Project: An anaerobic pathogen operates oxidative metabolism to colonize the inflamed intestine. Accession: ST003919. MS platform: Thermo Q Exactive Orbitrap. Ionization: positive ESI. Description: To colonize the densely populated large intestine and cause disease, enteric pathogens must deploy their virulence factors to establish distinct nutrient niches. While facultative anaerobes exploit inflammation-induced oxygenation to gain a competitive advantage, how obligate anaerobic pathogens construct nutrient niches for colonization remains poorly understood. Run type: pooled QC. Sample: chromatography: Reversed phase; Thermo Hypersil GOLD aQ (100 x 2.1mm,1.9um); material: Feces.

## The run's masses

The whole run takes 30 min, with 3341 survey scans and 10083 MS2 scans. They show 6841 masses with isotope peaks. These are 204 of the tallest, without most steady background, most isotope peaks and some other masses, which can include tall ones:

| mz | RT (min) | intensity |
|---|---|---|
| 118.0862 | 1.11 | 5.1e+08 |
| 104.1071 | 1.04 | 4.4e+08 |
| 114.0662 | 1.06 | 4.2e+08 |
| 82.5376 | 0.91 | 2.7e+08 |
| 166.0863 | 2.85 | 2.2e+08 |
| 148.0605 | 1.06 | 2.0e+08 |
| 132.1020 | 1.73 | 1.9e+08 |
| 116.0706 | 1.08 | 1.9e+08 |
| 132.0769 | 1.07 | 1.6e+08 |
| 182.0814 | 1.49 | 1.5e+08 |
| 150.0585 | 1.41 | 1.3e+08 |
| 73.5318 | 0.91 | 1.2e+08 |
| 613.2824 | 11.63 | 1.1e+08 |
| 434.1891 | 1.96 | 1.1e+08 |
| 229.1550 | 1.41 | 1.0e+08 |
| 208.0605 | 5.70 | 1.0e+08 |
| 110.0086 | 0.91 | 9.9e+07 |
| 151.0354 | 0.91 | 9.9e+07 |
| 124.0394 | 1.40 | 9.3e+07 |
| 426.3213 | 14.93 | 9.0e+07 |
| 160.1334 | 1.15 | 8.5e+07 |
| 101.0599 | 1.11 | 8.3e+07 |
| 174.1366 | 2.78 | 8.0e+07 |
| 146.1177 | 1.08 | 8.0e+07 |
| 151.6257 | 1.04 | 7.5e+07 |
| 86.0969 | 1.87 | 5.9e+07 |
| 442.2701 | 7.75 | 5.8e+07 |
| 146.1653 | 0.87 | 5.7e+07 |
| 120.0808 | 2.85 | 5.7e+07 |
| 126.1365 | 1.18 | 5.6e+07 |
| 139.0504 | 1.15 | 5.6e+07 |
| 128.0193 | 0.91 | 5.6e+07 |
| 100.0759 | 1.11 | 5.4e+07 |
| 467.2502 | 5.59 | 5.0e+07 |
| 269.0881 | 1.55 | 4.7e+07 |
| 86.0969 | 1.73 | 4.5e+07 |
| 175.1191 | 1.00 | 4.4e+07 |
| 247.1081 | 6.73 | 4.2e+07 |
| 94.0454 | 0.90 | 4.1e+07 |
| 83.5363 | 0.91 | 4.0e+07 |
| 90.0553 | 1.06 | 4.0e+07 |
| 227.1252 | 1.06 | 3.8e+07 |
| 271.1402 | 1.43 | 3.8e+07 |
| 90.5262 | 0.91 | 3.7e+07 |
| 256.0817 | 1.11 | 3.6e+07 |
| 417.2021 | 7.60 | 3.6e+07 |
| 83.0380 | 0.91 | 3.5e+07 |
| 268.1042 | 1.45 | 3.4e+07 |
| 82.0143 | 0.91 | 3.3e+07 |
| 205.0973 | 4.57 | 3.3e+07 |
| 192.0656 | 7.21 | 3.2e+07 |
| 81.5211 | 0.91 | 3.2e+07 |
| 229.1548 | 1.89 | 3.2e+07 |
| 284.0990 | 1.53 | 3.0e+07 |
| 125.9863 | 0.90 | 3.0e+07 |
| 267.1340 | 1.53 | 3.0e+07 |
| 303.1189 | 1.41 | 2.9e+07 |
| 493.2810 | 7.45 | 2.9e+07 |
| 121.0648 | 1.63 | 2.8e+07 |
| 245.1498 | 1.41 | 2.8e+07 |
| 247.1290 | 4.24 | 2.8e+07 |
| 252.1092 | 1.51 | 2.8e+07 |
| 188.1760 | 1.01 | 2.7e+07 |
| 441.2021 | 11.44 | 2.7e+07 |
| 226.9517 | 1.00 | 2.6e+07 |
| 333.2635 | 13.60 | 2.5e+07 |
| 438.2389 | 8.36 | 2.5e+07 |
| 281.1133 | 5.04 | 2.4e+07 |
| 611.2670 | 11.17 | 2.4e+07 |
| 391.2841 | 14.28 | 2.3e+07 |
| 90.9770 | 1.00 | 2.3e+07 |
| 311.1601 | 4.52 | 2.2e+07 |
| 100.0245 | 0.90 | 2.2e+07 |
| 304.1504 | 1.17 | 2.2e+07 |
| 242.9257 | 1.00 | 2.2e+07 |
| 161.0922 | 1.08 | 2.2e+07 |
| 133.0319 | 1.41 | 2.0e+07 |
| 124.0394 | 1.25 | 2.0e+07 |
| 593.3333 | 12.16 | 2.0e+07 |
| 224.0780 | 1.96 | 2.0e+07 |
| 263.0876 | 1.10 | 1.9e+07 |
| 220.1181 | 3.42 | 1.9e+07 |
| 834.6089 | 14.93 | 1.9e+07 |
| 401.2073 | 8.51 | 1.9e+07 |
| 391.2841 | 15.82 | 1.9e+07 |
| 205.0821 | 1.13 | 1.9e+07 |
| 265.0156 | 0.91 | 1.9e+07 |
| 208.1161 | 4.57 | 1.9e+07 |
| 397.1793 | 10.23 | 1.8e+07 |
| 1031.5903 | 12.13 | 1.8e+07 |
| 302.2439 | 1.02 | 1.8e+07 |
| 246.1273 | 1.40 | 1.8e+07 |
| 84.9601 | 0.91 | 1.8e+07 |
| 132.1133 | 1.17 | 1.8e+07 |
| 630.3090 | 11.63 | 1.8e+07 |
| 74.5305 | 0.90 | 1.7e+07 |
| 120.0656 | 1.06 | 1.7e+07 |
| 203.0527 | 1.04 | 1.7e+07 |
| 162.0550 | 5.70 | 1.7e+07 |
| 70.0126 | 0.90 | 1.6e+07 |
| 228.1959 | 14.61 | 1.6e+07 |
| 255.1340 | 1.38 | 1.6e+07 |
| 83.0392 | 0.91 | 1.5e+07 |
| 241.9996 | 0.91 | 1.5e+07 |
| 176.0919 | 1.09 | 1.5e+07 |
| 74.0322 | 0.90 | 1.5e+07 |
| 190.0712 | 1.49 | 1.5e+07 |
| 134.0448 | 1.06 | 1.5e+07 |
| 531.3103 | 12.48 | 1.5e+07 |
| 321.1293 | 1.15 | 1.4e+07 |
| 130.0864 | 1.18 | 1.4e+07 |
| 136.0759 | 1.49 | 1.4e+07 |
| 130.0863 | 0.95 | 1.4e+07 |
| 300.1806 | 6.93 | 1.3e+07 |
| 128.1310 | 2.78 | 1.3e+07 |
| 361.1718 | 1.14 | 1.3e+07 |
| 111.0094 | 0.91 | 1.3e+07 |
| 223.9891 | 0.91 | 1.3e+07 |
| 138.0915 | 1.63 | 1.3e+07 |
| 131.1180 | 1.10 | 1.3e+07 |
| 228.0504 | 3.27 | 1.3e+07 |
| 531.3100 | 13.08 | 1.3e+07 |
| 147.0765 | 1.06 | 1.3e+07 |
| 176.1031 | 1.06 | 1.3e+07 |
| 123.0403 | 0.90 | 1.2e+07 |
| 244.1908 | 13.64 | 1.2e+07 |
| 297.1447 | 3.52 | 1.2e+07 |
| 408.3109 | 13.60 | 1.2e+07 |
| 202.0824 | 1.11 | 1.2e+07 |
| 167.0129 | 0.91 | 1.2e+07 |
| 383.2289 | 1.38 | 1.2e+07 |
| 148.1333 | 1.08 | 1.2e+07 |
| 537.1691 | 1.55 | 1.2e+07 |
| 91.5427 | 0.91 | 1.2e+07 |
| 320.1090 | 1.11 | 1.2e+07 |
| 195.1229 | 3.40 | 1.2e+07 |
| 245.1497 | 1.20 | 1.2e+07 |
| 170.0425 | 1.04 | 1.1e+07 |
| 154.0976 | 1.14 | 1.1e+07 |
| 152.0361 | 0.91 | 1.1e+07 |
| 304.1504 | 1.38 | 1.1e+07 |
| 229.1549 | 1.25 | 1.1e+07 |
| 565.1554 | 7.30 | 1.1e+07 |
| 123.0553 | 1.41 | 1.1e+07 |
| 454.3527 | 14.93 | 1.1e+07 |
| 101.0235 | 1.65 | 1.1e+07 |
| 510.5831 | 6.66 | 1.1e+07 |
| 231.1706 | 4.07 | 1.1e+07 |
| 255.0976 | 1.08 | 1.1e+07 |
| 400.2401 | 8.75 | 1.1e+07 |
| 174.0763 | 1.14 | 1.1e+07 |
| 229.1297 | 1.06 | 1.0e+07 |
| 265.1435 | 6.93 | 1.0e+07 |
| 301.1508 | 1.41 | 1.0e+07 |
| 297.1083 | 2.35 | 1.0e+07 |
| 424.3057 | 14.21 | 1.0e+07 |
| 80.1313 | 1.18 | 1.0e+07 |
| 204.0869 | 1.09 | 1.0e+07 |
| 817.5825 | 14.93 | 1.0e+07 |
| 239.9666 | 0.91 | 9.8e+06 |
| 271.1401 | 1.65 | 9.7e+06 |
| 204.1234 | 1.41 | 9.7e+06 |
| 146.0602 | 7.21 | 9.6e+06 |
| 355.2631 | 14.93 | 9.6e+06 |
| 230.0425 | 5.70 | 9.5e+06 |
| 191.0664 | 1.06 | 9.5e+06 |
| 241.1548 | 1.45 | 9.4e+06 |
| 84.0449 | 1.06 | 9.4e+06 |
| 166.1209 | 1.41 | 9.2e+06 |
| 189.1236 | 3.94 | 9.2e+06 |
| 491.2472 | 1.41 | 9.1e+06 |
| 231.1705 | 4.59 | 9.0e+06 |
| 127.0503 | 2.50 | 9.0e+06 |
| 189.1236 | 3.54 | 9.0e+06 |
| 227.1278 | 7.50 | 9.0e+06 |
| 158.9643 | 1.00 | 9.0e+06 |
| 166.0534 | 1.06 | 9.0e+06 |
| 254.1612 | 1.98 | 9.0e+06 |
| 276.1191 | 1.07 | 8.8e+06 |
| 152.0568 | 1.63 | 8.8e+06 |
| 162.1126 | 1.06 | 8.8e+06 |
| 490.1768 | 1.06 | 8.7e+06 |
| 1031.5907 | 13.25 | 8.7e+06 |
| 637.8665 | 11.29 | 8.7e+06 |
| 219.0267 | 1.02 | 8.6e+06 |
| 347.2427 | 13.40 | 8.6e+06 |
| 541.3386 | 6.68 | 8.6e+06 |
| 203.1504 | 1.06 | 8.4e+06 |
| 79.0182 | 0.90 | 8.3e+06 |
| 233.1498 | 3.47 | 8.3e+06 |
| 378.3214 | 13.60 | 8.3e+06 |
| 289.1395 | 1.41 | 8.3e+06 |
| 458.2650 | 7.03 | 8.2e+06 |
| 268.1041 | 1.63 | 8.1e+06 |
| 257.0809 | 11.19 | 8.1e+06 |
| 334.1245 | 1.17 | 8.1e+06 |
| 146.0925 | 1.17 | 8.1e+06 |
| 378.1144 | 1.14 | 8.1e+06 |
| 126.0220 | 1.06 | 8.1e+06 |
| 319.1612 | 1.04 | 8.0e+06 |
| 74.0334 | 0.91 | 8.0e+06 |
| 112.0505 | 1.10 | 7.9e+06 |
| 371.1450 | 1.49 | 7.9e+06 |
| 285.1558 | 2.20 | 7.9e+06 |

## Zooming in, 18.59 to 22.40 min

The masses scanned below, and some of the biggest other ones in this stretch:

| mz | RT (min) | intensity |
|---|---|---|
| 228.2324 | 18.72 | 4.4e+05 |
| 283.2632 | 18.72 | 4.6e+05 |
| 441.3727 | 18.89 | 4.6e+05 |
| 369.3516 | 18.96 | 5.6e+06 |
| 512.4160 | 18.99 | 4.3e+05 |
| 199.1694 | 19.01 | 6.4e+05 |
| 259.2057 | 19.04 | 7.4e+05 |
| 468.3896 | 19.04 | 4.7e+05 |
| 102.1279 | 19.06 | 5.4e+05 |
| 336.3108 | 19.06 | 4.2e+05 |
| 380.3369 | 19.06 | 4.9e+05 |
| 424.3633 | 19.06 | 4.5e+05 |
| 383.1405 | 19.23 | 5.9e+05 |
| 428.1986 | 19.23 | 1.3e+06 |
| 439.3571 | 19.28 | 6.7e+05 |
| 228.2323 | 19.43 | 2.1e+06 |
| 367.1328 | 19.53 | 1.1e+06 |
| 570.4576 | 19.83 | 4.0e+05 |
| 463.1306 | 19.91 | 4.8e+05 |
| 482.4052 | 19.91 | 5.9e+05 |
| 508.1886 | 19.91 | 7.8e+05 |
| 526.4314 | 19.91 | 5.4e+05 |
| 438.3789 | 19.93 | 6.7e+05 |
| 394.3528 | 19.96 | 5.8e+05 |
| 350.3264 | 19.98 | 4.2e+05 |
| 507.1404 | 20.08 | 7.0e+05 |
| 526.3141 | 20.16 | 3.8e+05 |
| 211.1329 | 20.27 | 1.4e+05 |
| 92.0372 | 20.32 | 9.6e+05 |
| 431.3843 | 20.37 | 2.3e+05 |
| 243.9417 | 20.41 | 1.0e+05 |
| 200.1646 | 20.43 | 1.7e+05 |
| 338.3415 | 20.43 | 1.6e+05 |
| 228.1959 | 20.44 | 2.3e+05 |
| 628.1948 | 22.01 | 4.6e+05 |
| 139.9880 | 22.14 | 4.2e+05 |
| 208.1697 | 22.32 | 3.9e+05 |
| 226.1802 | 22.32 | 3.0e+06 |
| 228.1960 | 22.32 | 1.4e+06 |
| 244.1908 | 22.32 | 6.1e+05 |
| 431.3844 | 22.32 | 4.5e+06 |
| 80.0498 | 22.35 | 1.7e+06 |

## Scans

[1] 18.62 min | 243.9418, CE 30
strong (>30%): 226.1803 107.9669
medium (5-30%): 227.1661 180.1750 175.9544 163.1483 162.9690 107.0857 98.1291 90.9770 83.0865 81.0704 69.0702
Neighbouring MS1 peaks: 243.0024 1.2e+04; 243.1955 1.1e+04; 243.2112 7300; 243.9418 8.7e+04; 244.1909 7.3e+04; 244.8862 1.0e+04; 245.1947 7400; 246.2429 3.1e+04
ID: Likely salt cluster ion: C2H2NO7Na4+. (p = 0.96)

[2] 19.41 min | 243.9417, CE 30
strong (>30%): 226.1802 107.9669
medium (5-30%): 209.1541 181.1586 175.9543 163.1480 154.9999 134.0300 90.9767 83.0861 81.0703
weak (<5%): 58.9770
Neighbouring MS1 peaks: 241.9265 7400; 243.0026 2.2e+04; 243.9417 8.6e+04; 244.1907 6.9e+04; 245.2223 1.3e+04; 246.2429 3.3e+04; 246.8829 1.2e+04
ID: Likely salt cluster ion: C2H2NO7Na4+. (p = 0.96)

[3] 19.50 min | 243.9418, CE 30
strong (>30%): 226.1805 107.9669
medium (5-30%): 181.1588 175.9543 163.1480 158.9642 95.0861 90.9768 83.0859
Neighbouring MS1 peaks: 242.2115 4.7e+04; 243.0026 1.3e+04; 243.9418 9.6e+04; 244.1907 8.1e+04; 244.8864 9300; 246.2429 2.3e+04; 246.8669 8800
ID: Likely salt cluster ion: C2H2NO7Na4+. (p = 0.96)

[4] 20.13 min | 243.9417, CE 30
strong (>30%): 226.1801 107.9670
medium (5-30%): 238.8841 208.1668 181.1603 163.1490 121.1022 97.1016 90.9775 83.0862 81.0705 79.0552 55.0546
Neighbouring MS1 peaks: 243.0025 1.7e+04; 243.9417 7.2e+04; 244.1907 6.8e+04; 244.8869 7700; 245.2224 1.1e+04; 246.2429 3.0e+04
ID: Likely salt cluster ion: C2H2NO7Na4+. (p = 0.96)

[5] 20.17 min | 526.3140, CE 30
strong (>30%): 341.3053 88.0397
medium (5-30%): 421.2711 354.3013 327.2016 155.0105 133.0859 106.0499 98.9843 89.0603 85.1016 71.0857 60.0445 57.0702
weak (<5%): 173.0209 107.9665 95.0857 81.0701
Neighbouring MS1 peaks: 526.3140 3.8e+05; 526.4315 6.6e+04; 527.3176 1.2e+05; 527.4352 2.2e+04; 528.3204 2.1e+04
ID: Level 3: C24H48NO9P | [M+H]+ | LPS 18:0 or isomer. The spectrum gives chain length, not branching or attachment site. Belongs to lysophosphatidylserine.
Peak assignments: 95.0857 = C7H11+; 98.9843 = H4O4P+; 106.0499 = C3H8NO3+; 133.0859 = C6H13O3+; 155.0105 = C3H8O5P+; 173.0209 = C3H10O6P+; 341.3053 = C21H41O3+; 354.3013 = C21H40NO3+; 421.2711 = C21H42O6P+

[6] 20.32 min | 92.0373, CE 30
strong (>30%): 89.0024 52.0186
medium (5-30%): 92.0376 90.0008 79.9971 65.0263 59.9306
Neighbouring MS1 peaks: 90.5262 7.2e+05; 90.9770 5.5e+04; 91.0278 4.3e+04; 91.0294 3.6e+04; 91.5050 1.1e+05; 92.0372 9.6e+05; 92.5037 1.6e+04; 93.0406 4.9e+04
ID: Mass differences fit HCN to 65.0263. Low-mass fragments fit 52.0186 C3H2N+.

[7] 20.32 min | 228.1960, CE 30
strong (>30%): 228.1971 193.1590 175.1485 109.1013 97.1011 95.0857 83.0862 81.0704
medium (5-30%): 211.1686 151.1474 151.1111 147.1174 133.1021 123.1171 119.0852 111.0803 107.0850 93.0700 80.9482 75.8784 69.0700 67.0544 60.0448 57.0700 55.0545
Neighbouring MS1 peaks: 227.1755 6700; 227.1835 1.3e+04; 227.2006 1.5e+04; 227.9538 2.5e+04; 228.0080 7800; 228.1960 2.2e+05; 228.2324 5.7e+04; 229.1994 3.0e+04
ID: The ion is C13H26NO2+. (p = 1.00). Class: Fatty Acyls.
Peak assignments: 55.0545 = C4H7+; 57.0700 = C4H9+; 60.0448 = C2H6NO+; 67.0544 = C5H7+; 69.0700 = C5H9+; 81.0704 = C6H9+; 83.0862 = C6H11+; 93.0700 = C7H9+; 95.0857 = C7H11+; 97.1011 = C7H13+; 107.0850 = C8H11+; 109.1013 = C8H13+; 111.0803 = C7H11O+; 119.0852 = C9H11+; 123.1171 = C9H15+; 133.1021 = C10H13+; 147.1174 = C11H15+; 151.1111 = C10H15O+; 151.1474 = C11H19+; 175.1485 = C13H19+; 193.1590 = C13H21O+; 211.1686 = C13H23O2+; 228.1971 = C13H26NO2+ (precursor)

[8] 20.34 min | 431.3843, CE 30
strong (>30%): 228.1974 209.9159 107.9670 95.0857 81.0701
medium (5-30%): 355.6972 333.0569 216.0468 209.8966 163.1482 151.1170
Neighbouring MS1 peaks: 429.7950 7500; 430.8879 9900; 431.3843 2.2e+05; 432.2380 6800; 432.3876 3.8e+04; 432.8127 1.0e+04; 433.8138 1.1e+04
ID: Low-mass fragments fit 163.1482 C12H19+, 95.0857 C7H11+, 81.0701 C6H9+.

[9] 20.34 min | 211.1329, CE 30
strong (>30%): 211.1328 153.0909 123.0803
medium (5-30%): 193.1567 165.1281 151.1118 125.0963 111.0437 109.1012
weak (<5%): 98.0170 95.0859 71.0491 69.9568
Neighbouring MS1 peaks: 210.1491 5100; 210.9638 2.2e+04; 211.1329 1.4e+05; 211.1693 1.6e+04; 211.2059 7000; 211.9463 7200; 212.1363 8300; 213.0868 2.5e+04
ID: The ion is C12H19O3+. (p = 1.00).
Peak assignments: 71.0491 = C4H7O+; 95.0859 = C7H11+; 109.1012 = C8H13+; 111.0437 = C6H7O2+; 123.0803 = C8H11O+; 125.0963 = C8H13O+; 151.1118 = C10H15O+; 153.0909 = C9H13O2+; 165.1281 = C11H17O+; 211.1328 = C12H19O3+ (precursor)

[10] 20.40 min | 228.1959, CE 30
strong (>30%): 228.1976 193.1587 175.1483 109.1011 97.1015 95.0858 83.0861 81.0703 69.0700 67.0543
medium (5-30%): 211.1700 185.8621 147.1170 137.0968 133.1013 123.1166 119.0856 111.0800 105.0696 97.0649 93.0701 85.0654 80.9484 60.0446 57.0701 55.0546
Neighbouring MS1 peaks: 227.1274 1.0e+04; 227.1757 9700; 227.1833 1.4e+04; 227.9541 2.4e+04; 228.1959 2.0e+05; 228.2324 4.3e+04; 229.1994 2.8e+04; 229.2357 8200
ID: The ion is C13H26NO2+. (p = 1.00). Class: Fatty Acyls.
Peak assignments: 55.0546 = C4H7+; 57.0701 = C4H9+; 60.0446 = C2H6NO+; 67.0543 = C5H7+; 69.0700 = C5H9+; 81.0703 = C6H9+; 83.0861 = C6H11+; 85.0654 = C5H9O+; 93.0701 = C7H9+; 95.0858 = C7H11+; 97.0649 = C6H9O+; 97.1015 = C7H13+; 105.0696 = C8H9+; 109.1011 = C8H13+; 111.0800 = C7H11O+; 119.0856 = C9H11+; 123.1166 = C9H15+; 133.1013 = C10H13+; 147.1170 = C11H15+; 175.1483 = C13H19+; 193.1587 = C13H21O+; 211.1700 = C13H23O2+; 228.1976 = C13H26NO2+ (precursor)

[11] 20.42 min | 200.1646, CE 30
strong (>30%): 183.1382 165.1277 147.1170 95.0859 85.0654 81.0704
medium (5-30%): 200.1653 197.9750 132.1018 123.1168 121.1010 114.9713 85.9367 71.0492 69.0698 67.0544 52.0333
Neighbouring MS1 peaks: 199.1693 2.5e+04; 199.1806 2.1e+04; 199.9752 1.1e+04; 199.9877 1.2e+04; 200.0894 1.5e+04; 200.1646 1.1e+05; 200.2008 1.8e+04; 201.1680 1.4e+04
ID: The ion is C11H22NO2+. (p = 0.98).
Peak assignments: 67.0544 = C5H7+; 69.0698 = C5H9+; 71.0492 = C4H7O+; 81.0704 = C6H9+; 85.0654 = C5H9O+; 95.0859 = C7H11+; 121.1010 = C9H13+; 123.1168 = C9H15+; 132.1018 = C6H14NO2+; 147.1170 = C11H15+; 165.1277 = C11H17O+; 183.1382 = C11H19O2+; 200.1653 = C11H22NO2+ (precursor)

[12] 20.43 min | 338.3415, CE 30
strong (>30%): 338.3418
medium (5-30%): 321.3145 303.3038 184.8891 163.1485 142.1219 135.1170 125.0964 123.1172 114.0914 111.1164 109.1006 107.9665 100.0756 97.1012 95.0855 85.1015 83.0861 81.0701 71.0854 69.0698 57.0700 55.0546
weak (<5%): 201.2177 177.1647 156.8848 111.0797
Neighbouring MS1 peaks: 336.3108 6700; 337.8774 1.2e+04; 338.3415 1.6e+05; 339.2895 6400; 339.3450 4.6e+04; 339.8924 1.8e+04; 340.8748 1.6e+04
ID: Tentative: FA 22:1 amide (C22H43NO, [M+H]+). Double-bond position and branching are not determined. Belongs to fatty acid amide.
Peak assignments: 55.0546 = C4H7+; 57.0700 = C4H9+; 69.0698 = C5H9+; 71.0854 = C5H11+; 81.0701 = C6H9+; 83.0861 = C6H11+; 95.0855 = C7H11+; 97.1012 = C7H13+; 100.0756 = C5H10NO+; 109.1006 = C8H13+; 111.0797 = C7H11O+; 111.1164 = C8H15+; 125.0964 = C8H13O+; 135.1170 = C10H15+; 163.1485 = C12H19+; 177.1647 = C13H21+; 321.3145 = C22H41O+; 338.3418 = C22H44NO+ (precursor)

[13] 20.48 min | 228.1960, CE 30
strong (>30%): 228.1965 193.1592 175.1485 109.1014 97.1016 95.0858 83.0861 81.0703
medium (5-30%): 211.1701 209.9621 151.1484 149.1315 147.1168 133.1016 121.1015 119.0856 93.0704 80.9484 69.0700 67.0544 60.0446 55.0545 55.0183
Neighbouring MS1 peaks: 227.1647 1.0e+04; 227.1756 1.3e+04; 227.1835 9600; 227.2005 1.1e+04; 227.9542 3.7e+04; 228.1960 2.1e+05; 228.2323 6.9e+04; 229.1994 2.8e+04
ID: The ion is C13H26NO2+. (p = 1.00). Class: Fatty Acyls.
Peak assignments: 55.0183 = C3H3O+; 55.0545 = C4H7+; 60.0446 = C2H6NO+; 67.0544 = C5H7+; 69.0700 = C5H9+; 81.0703 = C6H9+; 83.0861 = C6H11+; 93.0704 = C7H9+; 95.0858 = C7H11+; 97.1016 = C7H13+; 109.1014 = C8H13+; 119.0856 = C9H11+; 121.1015 = C9H13+; 133.1016 = C10H13+; 147.1168 = C11H15+; 151.1484 = C11H19+; 175.1485 = C13H19+; 193.1592 = C13H21O+; 211.1701 = C13H23O2+; 228.1965 = C13H26NO2+ (precursor)

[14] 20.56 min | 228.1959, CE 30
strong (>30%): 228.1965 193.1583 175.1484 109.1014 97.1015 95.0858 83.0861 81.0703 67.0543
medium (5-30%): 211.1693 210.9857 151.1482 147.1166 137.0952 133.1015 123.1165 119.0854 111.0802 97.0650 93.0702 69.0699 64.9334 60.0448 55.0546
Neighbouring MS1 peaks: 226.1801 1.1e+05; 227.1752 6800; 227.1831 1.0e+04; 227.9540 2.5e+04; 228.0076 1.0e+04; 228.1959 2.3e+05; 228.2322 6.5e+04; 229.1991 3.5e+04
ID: The ion is C13H26NO2+. (p = 1.00). Class: Fatty Acyls.
Peak assignments: 55.0546 = C4H7+; 60.0448 = C2H6NO+; 67.0543 = C5H7+; 69.0699 = C5H9+; 81.0703 = C6H9+; 83.0861 = C6H11+; 93.0702 = C7H9+; 95.0858 = C7H11+; 97.0650 = C6H9O+; 97.1015 = C7H13+; 109.1014 = C8H13+; 111.0802 = C7H11O+; 119.0854 = C9H11+; 123.1165 = C9H15+; 133.1015 = C10H13+; 147.1166 = C11H15+; 151.1482 = C11H19+; 175.1484 = C13H19+; 193.1583 = C13H21O+; 211.1693 = C13H23O2+; 228.1965 = C13H26NO2+ (precursor)

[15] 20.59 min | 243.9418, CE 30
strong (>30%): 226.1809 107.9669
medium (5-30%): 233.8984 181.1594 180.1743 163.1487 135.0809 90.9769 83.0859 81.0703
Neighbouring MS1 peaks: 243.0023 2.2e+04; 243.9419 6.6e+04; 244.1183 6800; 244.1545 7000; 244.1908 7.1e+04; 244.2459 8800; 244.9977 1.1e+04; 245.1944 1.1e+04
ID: Likely salt cluster ion: C2H2NO7Na4+. (p = 0.96) The spectrum may be mixed.

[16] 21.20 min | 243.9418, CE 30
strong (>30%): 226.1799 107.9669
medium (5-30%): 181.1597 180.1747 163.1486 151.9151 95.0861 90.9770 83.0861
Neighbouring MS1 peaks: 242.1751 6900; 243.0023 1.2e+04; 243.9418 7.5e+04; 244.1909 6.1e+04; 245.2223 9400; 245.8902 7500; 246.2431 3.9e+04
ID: Likely salt cluster ion: C2H2NO7Na4+. (p = 0.96)

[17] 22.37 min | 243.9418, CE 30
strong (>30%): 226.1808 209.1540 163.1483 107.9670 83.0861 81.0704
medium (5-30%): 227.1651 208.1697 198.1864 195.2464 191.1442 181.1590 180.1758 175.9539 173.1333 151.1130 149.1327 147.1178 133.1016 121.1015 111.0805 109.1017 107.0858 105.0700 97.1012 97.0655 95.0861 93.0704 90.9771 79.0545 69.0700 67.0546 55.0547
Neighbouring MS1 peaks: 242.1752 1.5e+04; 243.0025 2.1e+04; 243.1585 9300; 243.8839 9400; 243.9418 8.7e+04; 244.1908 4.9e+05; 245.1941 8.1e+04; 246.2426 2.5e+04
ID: No confident match or formula. The spectrum may be mixed.

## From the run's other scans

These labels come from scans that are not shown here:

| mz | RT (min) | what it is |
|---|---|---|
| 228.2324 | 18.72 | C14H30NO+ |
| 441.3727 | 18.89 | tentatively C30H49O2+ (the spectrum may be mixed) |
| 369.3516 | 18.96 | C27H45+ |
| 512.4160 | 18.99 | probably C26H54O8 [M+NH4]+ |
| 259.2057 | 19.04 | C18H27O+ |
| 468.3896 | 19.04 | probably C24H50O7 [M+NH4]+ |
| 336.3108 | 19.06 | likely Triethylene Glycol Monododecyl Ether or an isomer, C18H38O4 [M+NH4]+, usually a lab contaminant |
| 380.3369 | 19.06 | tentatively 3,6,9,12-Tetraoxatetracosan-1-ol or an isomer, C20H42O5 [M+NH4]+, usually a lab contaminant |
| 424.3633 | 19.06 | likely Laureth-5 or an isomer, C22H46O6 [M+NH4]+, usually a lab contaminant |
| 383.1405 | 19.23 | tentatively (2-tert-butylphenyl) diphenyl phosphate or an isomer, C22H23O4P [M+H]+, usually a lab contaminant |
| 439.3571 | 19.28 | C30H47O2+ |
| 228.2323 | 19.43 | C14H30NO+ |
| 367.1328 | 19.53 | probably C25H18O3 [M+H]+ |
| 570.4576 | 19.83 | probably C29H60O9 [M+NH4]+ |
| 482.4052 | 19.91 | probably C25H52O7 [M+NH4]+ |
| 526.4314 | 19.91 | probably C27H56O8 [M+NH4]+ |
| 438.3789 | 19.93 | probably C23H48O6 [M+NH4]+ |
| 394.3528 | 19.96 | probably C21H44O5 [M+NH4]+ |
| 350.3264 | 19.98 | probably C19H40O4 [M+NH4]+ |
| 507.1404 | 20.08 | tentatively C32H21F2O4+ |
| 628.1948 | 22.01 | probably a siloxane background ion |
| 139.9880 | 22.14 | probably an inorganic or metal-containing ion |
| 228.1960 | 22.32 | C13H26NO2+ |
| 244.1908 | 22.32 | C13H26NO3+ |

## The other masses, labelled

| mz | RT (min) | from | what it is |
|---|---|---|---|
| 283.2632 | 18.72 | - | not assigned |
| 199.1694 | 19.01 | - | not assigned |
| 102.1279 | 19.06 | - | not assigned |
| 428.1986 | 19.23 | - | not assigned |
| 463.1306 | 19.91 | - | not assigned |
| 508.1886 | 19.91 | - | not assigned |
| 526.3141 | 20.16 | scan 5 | tentatively LPS 18:0 or an isomer, C24H48NO9P [M+H]+ |
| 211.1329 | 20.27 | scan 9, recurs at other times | C12H19O3+ (perhaps background, or a peak's tail) |
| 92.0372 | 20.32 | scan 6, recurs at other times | not assigned (perhaps background, or a peak's tail) |
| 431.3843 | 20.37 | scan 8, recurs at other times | not assigned (perhaps background, or a peak's tail) |
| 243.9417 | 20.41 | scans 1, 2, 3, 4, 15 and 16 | probably a salt cluster ion |
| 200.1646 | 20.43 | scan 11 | C11H22NO2+ |
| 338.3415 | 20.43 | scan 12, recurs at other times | tentatively FA 22:1 amide or an isomer, C22H43NO [M+H]+, usually a lab contaminant (perhaps background, or a peak's tail) |
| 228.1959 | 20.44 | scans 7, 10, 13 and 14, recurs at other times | C13H26NO2+ (perhaps background, or a peak's tail) |
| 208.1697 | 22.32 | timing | probably [M+H-2H2O]+ of the molecule that gives 244.1908 (C13H25NO3) |
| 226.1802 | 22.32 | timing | probably [M+H-H2O]+ of the molecule that gives 244.1908 (C13H25NO3) |
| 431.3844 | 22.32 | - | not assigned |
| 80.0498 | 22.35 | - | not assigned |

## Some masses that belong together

- At 22.32 min, 3 masses probably come from one molecule, C13H25NO3: 244.1908 [M+H]+, 226.1802 [M+H-H2O]+ and 208.1697 [M+H-2H2O]+.